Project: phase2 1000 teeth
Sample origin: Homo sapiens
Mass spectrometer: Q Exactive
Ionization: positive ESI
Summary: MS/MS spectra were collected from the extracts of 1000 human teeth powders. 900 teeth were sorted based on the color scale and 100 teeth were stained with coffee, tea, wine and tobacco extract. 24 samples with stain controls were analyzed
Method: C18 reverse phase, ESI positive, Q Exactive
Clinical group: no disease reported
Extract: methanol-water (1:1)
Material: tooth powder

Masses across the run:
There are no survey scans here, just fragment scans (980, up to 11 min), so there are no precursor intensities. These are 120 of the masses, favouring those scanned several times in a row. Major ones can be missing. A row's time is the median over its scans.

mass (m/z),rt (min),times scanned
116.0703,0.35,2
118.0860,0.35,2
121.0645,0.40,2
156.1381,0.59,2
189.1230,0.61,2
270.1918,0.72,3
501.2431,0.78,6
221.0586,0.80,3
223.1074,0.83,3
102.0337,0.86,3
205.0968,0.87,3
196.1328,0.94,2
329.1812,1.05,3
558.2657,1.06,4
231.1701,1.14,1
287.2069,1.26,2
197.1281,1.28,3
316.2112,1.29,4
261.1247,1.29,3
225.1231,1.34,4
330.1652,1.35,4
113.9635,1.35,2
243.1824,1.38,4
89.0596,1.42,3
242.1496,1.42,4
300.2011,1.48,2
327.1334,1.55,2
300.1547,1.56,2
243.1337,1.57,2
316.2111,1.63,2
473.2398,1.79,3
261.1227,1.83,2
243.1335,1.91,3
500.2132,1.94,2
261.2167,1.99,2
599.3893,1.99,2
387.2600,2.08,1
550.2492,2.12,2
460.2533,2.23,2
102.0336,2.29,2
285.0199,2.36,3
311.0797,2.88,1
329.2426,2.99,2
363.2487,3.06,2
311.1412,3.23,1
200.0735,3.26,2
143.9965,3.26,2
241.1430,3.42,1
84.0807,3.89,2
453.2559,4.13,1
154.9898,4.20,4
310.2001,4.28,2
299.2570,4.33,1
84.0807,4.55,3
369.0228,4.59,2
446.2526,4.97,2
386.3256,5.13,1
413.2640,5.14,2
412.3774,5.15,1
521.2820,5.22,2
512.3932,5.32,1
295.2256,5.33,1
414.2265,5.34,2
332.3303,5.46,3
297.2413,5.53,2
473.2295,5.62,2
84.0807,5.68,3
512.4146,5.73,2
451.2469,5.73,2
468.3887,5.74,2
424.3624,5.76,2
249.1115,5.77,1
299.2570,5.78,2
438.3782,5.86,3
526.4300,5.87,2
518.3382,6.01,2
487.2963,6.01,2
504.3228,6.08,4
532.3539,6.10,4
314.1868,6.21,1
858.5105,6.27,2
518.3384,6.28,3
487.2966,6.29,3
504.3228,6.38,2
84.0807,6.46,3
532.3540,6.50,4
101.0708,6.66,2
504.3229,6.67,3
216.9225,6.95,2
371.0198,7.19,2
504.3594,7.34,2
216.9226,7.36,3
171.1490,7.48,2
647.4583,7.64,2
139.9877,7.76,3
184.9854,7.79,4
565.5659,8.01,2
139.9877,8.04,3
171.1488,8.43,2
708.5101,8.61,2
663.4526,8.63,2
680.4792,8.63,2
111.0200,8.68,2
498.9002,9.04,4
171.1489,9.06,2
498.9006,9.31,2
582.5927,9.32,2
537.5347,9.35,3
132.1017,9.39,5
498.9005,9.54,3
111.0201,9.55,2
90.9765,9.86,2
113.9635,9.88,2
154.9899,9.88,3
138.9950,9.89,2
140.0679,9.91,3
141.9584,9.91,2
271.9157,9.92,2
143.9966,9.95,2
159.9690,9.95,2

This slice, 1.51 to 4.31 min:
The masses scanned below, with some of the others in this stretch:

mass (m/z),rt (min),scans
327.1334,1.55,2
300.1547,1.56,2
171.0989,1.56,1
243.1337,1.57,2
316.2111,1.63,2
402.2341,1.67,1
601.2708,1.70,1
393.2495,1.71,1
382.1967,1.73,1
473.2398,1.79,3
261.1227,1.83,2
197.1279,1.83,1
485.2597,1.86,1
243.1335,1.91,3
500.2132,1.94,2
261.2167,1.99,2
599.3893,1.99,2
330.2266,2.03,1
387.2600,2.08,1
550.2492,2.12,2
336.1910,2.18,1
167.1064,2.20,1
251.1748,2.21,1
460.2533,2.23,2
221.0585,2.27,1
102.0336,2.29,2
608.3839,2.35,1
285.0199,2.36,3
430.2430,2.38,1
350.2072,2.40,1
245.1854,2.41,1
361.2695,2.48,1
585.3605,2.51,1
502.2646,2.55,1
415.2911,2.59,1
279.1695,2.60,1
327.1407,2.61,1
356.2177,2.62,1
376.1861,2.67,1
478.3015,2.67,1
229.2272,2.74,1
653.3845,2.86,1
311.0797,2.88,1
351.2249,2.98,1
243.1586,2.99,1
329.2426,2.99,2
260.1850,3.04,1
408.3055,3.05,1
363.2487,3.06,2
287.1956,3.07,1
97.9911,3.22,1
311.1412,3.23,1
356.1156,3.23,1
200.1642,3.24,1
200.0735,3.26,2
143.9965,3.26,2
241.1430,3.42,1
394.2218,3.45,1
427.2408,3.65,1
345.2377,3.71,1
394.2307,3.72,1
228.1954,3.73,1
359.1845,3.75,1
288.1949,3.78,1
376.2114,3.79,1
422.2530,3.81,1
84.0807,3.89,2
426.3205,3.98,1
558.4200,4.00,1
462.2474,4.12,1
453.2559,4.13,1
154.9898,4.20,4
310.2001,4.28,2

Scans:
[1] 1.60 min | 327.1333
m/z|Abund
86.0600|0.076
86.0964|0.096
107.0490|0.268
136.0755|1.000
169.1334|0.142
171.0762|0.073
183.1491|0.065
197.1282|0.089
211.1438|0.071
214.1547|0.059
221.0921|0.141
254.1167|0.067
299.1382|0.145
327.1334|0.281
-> [M+H]+ of C18H18N2O4; probably O=C1NC(Cc2ccc(O)cc2)C(=O)NC1Cc1ccc(O)cc1 or a near isomer. Estimated probability 0.77. Class: Carboxylic acids and derivatives.
Fragment ions:
- 86.0600 = C4H8NO+
- 86.0964 = C5H12N+
- 107.0490 = C7H7O+
- 136.0755 = C8H10NO+
- 171.0762 = C7H11N2O3+
- 221.0921 = C11H13N2O3+
- 254.1167 = C16H16NO2+ loss of C2H3NO2
- 299.1382 = C17H19N2O3+ loss of CO
- 327.1334 = precursor

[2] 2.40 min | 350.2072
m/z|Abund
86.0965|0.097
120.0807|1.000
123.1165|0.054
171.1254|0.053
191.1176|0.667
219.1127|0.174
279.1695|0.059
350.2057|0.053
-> Ion C18H28N3O4+, likely [M+H]+ of C18H27N3O4; structure open. Estimated probability 0.96.
Ranked candidates for C18H27N3O4 [M+H]+:
- 16% Ala-Phe-Leu, CC(C)CC(NC(=O)C(Cc1ccccc1)NC(=O)C(C)N)C(=O)O
- 12% Ala-Phe-Ile, CCC(C)C(NC(=O)C(Cc1ccccc1)NC(=O)C(C)N)C(=O)O
- 72% something else
Fragment ions:
- 86.0965 = C5H12N+
- 120.0807 = C8H10N+
- 123.1165 = C9H15+
- 191.1176 = C11H15N2O+
- 219.1127 = C12H15N2O2+
- 279.1695 = C15H23N2O3+ loss of C3H5NO
- 350.2057 = precursor

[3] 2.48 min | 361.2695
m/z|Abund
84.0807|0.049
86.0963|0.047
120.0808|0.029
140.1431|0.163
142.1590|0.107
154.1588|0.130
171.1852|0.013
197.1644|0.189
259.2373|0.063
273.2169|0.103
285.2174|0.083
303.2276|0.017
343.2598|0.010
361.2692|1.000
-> Formula only (level 4): C18H36N2O5, [M+H]+.
Fragment ions:
- 84.0807 = C5H10N+
- 86.0963 = C5H12N+
- 120.0808 = C8H10N+
- 140.1431 = C9H18N+
- 142.1590 = C9H20N+
- 154.1588 = C10H20N+
- 171.1852 = C10H23N2+
- 197.1644 = C11H21N2O+
- 259.2373 = C14H31N2O2+
- 273.2169 = C14H29N2O3+ loss of C4H8O2
- 285.2174 = C15H29N2O3+ loss of C3H8O2
- 303.2276 = C15H31N2O4+ loss of C3H6O
- 343.2598 = C18H35N2O4+ loss of H2O
- 361.2692 = precursor

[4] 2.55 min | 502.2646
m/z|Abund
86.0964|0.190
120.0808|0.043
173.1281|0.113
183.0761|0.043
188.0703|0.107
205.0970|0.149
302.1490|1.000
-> Ion C25H36N5O6+, likely [M+H]+ of C25H35N5O6; structure open. Estimated probability 0.99.
Ranked candidates for C25H35N5O6 [M+H]+:
- 13% CCC(C)C(NC(=O)C(N)CO)C(=O)N1CCCC1C(=O)NC(Cc1c[nH]c2ccccc12)C(=O)O (in silico)
- 8% CC(C)CC(NC(=O)C(N)CO)C(=O)N1CCCC1C(=O)NC(Cc1c[nH]c2ccccc12)C(=O)O (in silico)
- 79% something else
Fragment ions:
- 86.0964 = C5H12N+
- 120.0808 = C8H10N+
- 173.1281 = C8H17N2O2+
- 183.0761 = C8H11N2O3+
- 188.0703 = C11H10NO2+
- 205.0970 = C11H13N2O2+
- 302.1490 = C16H20N3O3+

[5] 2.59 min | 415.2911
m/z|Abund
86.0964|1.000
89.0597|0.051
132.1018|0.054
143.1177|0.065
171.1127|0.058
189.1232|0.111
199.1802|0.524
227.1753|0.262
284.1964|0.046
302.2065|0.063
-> Ion C20H39N4O5+, likely [M+H]+ of C20H38N4O5; structure open. Estimated probability 0.99. Class: Polypeptides.
Fragment ions:
- 86.0964 = C5H12N+
- 132.1018 = C6H14NO2+
- 143.1177 = C7H15N2O+
- 171.1127 = C8H15N2O2+
- 189.1232 = C8H17N2O3+
- 199.1802 = C11H23N2O+
- 227.1753 = C12H23N2O2+
- 284.1964 = C14H26N3O3+
- 302.2065 = C14H28N3O4+

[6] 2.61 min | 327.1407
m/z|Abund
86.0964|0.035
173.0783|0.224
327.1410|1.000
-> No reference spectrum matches. Formula: undetermined. Low-mass fragments fit 86.0964 C5H12N+.

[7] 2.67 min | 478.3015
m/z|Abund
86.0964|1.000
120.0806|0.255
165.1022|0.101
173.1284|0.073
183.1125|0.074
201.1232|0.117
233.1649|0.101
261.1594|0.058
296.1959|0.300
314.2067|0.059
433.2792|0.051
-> Ion C24H40N5O5+, likely [M+H]+ of C24H39N5O5; structure open. Estimated probability 0.94. Class: Polypeptides.
Fragment ions:
- 86.0964 = C5H12N+
- 120.0806 = C8H10N+
- 165.1022 = C9H13N2O+
- 173.1284 = C8H17N2O2+
- 183.1125 = C9H15N2O2+
- 201.1232 = C9H17N2O3+
- 233.1649 = C14H21N2O+
- 261.1594 = C15H21N2O2+
- 296.1959 = C15H26N3O3+
- 314.2067 = C15H28N3O4+
- 433.2792 = C23H37N4O4+ loss of CH3NO

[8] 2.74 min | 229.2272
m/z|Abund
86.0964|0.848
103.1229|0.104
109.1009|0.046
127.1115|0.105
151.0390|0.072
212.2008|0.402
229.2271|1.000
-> Level 2: C13H28N2O | [M+H]+ | CCCCCCCC(=O)NCCCCCN No standard was run, so an isomer is possible.
Fragment ions:
- 86.0964 = C5H12N+ (*CCCCCN)
- 103.1229 = C5H15N2+ (*NCCCCCN)
- 109.1009 = C8H13+
- 127.1115 = C8H15O+ (*C(=O)CCCCCCC)
- 212.2008 = C13H26NO+ loss of NH3
- 229.2271 = precursor

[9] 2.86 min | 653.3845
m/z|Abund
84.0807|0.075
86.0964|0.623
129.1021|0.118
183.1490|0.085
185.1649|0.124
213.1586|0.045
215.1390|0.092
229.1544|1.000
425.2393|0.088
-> Ion formula probably C31H53N6O9+. Estimated probability 0.63.
Fragment ions:
- 84.0807 = C5H10N+
- 86.0964 = C5H12N+
- 129.1021 = C6H13N2O+
- 183.1490 = C10H19N2O+
- 185.1649 = C10H21N2O+
- 213.1586 = C11H21N2O2+
- 215.1390 = C10H19N2O3+
- 229.1544 = C11H21N2O3+
- 425.2393 = C20H33N4O6+

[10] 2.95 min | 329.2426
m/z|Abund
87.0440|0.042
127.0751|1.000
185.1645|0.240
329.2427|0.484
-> Ion formula probably C17H33N2O4+. Estimated probability 0.85.
Fragment ions:
- 87.0440 = C4H7O2+
- 127.0751 = C7H11O2+
- 185.1645 = C10H21N2O+
- 329.2427 = precursor

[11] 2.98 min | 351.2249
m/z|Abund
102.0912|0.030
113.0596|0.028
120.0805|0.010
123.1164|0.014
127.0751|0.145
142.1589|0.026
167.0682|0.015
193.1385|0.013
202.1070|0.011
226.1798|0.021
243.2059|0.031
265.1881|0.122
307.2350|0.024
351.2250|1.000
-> Ion formula probably C17H32N2NaO4+. This ion alone may not settle the call. Estimated probability 0.82.
Fragment ions:
- 102.0912 = C5H12NO+
- 113.0596 = C6H9O2+
- 120.0805 = C8H10N+
- 123.1164 = C9H15+
- 127.0751 = C7H11O2+
- 142.1589 = C9H20N+
- 167.0682 = C7H12NaO3+
- 202.1070 = C9H16NO4+
- 226.1798 = C13H24NO2+
- 243.2059 = C13H27N2O2+
- 265.1881 = C13H26N2NaO2+ loss of C4H6O2
- 307.2350 = C16H32N2NaO2+ loss of CO2
- 351.2250 = precursor

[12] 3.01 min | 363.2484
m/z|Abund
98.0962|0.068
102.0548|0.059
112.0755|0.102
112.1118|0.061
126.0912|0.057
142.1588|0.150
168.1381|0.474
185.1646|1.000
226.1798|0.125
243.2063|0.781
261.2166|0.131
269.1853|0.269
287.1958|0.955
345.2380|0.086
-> Ion C17H35N2O6+, likely [M+H]+ of C17H34N2O6; structure open. Estimated probability 0.98.
Ranked candidates for C17H34N2O6 [M+H]+:
- 15% O=C(NCCCCCCCCCNC(=O)OCCCO)OCCCO (in silico)
- 85% something else
Fragment ions:
- 98.0962 = C6H12N+
- 102.0548 = C4H8NO2+
- 112.0755 = C6H10NO+
- 112.1118 = C7H14N+
- 126.0912 = C7H12NO+
- 142.1588 = C9H20N+
- 168.1381 = C10H18NO+
- 185.1646 = C10H21N2O+
- 226.1798 = C13H24NO2+
- 243.2063 = C13H27N2O2+
- 261.2166 = C13H29N2O3+
- 269.1853 = C14H25N2O3+
- 287.1958 = C14H27N2O4+ loss of C3H8O2
- 345.2380 = C17H33N2O5+ loss of H2O

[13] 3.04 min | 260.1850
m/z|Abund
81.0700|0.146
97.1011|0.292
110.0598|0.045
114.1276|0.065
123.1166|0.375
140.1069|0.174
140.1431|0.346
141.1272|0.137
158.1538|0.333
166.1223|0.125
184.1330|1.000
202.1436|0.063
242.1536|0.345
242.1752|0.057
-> The ion is C13H26NO4+. Estimated probability 1.00.
Fragment ions:
- 81.0700 = C6H9+
- 97.1011 = C7H13+
- 110.0598 = C6H8NO+
- 114.1276 = C7H16N+
- 123.1166 = C9H15+
- 140.1069 = C8H14NO+
- 140.1431 = C9H18N+
- 141.1272 = C9H17O+
- 158.1538 = C9H20NO+
- 166.1223 = C10H16NO+
- 184.1330 = C10H18NO2+ loss of C3H8O2
- 202.1436 = C10H20NO3+ loss of C3H6O
- 242.1752 = C13H24NO3+ loss of H2O

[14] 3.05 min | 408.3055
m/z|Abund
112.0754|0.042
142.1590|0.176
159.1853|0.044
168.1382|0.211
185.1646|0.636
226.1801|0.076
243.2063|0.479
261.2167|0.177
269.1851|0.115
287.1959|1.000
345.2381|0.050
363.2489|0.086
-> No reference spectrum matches. Formula: undetermined. Low-mass fragments fit 168.1382 C10H18NO+, 142.1590 C9H20N+.

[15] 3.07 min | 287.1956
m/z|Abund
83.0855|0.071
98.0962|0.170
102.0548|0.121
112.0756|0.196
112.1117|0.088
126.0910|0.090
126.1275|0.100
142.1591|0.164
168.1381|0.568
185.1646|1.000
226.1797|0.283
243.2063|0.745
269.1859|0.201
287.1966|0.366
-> The ion is C14H27N2O4+. Estimated probability 0.99.
Fragment ions:
- 83.0855 = C6H11+
- 98.0962 = C6H12N+
- 102.0548 = C4H8NO2+
- 112.0756 = C6H10NO+
- 112.1117 = C7H14N+
- 126.0910 = C7H12NO+
- 126.1275 = C8H16N+
- 142.1591 = C9H20N+
- 168.1381 = C10H18NO+
- 185.1646 = C10H21N2O+
- 226.1797 = C13H24NO2+ loss of CH3NO2
- 243.2063 = C13H27N2O2+ loss of CO2
- 269.1859 = C14H25N2O3+ loss of H2O
- 287.1966 = precursor

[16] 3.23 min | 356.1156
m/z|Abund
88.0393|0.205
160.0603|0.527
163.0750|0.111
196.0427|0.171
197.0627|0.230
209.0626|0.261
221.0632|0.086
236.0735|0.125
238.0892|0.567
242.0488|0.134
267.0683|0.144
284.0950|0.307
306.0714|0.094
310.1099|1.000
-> Ion C16H22NO6S+, likely [M+H]+ of C16H21NO6S; structure open. Estimated probability 0.99. Class: Carboxylic acids and derivatives.
Fragment ions:
- 88.0393 = C3H6NO2+
- 160.0603 = C6H10NO4+
- 163.0750 = C10H11O2+
- 196.0427 = C9H10NO2S+
- 197.0627 = C10H13O2S+
- 209.0626 = C11H13O2S+
- 221.0632 = C12H13O2S+
- 236.0735 = C12H14NO2S+
- 238.0892 = C12H16NO2S+
- 242.0488 = C10H12NO4S+
- 267.0683 = C13H15O4S+ loss of C3H7NO2
- 284.0950 = C13H18NO4S+ loss of C3H4O2
- 310.1099 = C15H20NO4S+ loss of CH2O2

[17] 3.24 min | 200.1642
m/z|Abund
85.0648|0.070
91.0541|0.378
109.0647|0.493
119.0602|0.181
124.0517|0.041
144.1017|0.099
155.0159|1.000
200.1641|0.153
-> Ion formula probably C11H22NO2+. Much of the strong signal is not assigned to this ion.

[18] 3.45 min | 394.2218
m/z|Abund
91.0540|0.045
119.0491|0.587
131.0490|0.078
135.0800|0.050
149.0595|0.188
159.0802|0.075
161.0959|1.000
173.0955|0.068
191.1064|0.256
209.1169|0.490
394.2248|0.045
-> The ion is C21H32NO6+. Estimated probability 0.99. Class: Benzene and substituted derivatives.
Fragment ions:
- 91.0540 = C7H7+
- 119.0491 = C8H7O+
- 131.0490 = C9H7O+
- 135.0800 = C9H11O+
- 149.0595 = C9H9O2+
- 159.0802 = C11H11O+
- 161.0959 = C11H13O+
- 173.0955 = C12H13O+
- 191.1064 = C12H15O2+
- 209.1169 = C12H17O3+
- 394.2248 = precursor

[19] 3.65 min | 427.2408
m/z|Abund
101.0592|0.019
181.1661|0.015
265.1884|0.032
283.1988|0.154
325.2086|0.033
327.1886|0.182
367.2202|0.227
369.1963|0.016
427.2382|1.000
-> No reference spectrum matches. Candidate ion formulas, none certain: C19H36N2NaO7+ 0.09. Precursor loses C2H4O2 to 367.2202, C6H10O5 to 265.1884.

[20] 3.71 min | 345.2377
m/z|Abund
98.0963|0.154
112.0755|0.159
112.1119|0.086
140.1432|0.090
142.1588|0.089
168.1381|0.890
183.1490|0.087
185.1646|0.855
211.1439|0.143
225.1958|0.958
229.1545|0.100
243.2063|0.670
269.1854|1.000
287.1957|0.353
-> Ion C17H33N2O5+, likely [M+H]+ of C17H32N2O5; structure open. Estimated probability 0.84.
Fragment ions:
- 98.0963 = C6H12N+
- 112.0755 = C6H10NO+
- 112.1119 = C7H14N+
- 140.1432 = C9H18N+
- 142.1588 = C9H20N+
- 168.1381 = C10H18NO+
- 183.1490 = C10H19N2O+
- 185.1646 = C10H21N2O+
- 211.1439 = C11H19N2O2+
- 225.1958 = C13H25N2O+
- 229.1545 = C11H21N2O3+
- 243.2063 = C13H27N2O2+
- 269.1854 = C14H25N2O3+ loss of C3H8O2
- 287.1957 = C14H27N2O4+ loss of C3H6O

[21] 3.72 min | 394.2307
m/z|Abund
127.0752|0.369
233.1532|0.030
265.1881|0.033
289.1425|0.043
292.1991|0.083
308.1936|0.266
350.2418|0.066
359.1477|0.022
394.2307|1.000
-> Ion formula probably C18H33N3NaO5+. Estimated probability 0.55.
Fragment ions:
- 127.0752 = C7H11O2+
- 233.1532 = C15H21O2+
- 265.1881 = C13H26N2NaO2+
- 292.1991 = C14H27N3NaO2+
- 308.1936 = C14H27N3NaO3+ loss of C4H6O2
- 350.2418 = C17H33N3NaO3+ loss of CO2
- 394.2307 = precursor

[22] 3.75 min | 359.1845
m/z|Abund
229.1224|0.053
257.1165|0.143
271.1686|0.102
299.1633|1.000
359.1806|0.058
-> The ion is C21H27O5+. Estimated probability 0.99.
Fragment ions:
- 229.1224 = C15H17O2+
- 257.1165 = C16H17O3+
- 271.1686 = C18H23O2+ loss of C3H4O3
- 299.1633 = C19H23O3+ loss of C2H4O2
- 359.1806 = precursor

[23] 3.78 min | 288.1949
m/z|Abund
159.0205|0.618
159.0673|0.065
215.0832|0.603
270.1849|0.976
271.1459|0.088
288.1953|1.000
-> The ion is C18H26NO2+.

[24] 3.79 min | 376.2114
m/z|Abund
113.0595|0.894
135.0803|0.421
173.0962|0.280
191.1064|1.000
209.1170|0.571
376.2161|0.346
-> The ion is C21H30NO5+. Estimated probability 1.00. Class: Benzene and substituted derivatives.
Fragment ions:
- 113.0595 = C6H9O2+
- 135.0803 = C9H11O+
- 173.0962 = C12H13O+
- 191.1064 = C12H15O2+
- 209.1170 = C12H17O3+

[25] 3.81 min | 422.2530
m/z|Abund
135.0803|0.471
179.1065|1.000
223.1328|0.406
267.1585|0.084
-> The ion is C23H36NO6+. Estimated probability 1.00. Class: Benzene and substituted derivatives.
Fragment ions:
- 135.0803 = C9H11O+
- 179.1065 = C11H15O2+
- 223.1328 = C13H19O3+
- 267.1585 = C15H23O4+

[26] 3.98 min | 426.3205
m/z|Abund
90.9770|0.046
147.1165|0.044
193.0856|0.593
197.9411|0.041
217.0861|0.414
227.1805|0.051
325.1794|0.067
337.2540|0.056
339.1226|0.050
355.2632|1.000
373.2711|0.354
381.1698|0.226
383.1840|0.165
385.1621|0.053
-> Tentatively cholic acid, CC(CCC(=O)O)C1CCC2C3C(O)CC4CC(O)CCC4(C)C3CC(O)C12C or a related isomer (C24H40O5, [M+NH4]+). Estimated probability 0.57. Class: Steroids and steroid derivatives.
Ranked candidates for C24H40O5 [M+NH4]+:
- 13% cholic acid, CC(CCC(=O)O)C1CCC2C3C(O)CC4CC(O)CCC4(C)C3CC(O)C12C
- 11% 1,3,12-Trihydroxycholan-24-oic acid, CC(CCC(=O)O)C1CCC2C3CCC4CC(O)CC(O)C4(C)C3CC(O)C12C
- 9% 1beta,3alpha,7alpha-Trihydroxy-5beta-cholan-24-oic Acid, CC(CCC(=O)O)C1CCC2C3C(O)CC4CC(O)CC(O)C4(C)C3CCC12C
- 6% CC(CCC(=O)O)C1CC(O)C2C3CCC4CC(O)CCC4(C)C3C(O)CC12C
- 6% avicholic acid, CC(CCC(=O)O)C1C(O)CC2C3C(O)CC4CC(O)CCC4(C)C3CCC21C
- 55% something else
Fragment ions:
- 147.1165 = C11H15+
- 193.0856 = C11H13O3+
- 217.0861 = C13H13O3+
- 355.2632 = C24H35O2+

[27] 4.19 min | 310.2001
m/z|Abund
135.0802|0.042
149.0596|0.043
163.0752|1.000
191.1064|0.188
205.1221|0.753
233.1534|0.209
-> Ion formula probably C17H28NO4+. This ion alone may not settle the call. Estimated probability 0.72.
Fragment ions:
- 135.0802 = C9H11O+
- 149.0596 = C9H9O2+
- 163.0752 = C10H11O2+
- 191.1064 = C12H15O2+
- 205.1221 = C13H17O2+
- 233.1534 = C15H21O2+ loss of C2H7NO2

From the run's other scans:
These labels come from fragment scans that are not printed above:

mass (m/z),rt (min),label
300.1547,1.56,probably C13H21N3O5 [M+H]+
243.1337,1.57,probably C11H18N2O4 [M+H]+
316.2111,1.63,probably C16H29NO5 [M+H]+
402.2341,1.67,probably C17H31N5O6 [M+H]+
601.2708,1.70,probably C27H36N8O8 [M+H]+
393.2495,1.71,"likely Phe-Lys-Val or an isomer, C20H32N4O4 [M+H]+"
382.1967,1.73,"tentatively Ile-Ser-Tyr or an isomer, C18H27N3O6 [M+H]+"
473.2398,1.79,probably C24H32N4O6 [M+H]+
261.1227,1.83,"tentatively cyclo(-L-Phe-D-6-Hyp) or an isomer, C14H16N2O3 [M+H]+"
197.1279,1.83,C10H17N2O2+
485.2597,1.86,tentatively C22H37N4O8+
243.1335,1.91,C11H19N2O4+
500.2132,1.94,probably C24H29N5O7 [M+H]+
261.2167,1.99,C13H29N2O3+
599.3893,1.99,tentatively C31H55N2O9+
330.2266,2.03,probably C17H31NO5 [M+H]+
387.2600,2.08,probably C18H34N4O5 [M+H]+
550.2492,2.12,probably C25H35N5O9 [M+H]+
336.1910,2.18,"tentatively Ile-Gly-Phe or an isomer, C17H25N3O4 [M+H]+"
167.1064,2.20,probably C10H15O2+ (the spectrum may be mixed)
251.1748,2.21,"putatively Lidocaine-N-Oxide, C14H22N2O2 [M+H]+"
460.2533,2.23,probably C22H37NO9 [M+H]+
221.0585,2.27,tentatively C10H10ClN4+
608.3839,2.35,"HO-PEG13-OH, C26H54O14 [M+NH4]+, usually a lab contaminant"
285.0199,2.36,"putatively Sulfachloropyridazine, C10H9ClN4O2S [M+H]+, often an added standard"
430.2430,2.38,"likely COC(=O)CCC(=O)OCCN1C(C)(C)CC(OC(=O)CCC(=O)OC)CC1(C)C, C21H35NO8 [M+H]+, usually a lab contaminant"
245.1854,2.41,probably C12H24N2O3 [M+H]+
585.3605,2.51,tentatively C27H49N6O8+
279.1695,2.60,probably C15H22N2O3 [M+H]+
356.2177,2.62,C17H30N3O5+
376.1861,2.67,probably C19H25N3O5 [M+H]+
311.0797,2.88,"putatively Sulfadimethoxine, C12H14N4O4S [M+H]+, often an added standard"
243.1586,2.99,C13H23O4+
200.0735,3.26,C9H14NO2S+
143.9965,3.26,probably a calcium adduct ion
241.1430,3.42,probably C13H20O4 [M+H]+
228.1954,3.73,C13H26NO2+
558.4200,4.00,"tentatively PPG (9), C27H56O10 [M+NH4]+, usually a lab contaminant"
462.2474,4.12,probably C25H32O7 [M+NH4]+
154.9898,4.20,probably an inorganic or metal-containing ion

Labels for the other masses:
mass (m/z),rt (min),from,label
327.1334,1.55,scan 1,"likely O=C1NC(Cc2ccc(O)cc2)C(=O)NC1Cc1ccc(O)cc1 or an isomer, C18H18N2O4 [M+H]+"
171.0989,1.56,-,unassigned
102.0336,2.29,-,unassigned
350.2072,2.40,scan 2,probably C18H27N3O4 [M+H]+
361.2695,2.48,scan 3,probably C18H36N2O5 [M+H]+
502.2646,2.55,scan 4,probably C25H35N5O6 [M+H]+
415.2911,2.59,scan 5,probably C20H38N4O5 [M+H]+
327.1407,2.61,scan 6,unassigned
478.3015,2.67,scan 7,probably C24H39N5O5 [M+H]+
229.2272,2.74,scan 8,"putatively CCCCCCCC(=O)NCCCCCN, C13H28N2O [M+H]+"
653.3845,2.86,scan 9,tentatively C31H53N6O9+
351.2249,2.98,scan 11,tentatively C17H32N2NaO4+
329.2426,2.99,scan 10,tentatively C17H33N2O4+
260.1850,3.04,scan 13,C13H26NO4+
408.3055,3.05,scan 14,unassigned
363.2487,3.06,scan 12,probably C17H34N2O6 [M+H]+
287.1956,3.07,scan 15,C14H27N2O4+
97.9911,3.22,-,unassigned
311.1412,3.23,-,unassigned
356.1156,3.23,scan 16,probably C16H21NO6S [M+H]+
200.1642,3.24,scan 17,tentatively C11H22NO2+ (the spectrum may be mixed)
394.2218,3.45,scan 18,C21H32NO6+
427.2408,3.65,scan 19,unassigned
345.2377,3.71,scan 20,probably C17H32N2O5 [M+H]+
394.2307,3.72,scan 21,tentatively C18H33N3NaO5+
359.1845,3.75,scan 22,C21H27O5+
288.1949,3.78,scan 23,probably C18H26NO2+
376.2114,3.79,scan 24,C21H30NO5+
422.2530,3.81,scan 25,C23H36NO6+
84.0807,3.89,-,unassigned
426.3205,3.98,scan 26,"tentatively cholic acid or an isomer, C24H40O5 [M+NH4]+"
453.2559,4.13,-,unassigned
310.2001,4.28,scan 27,tentatively C17H28NO4+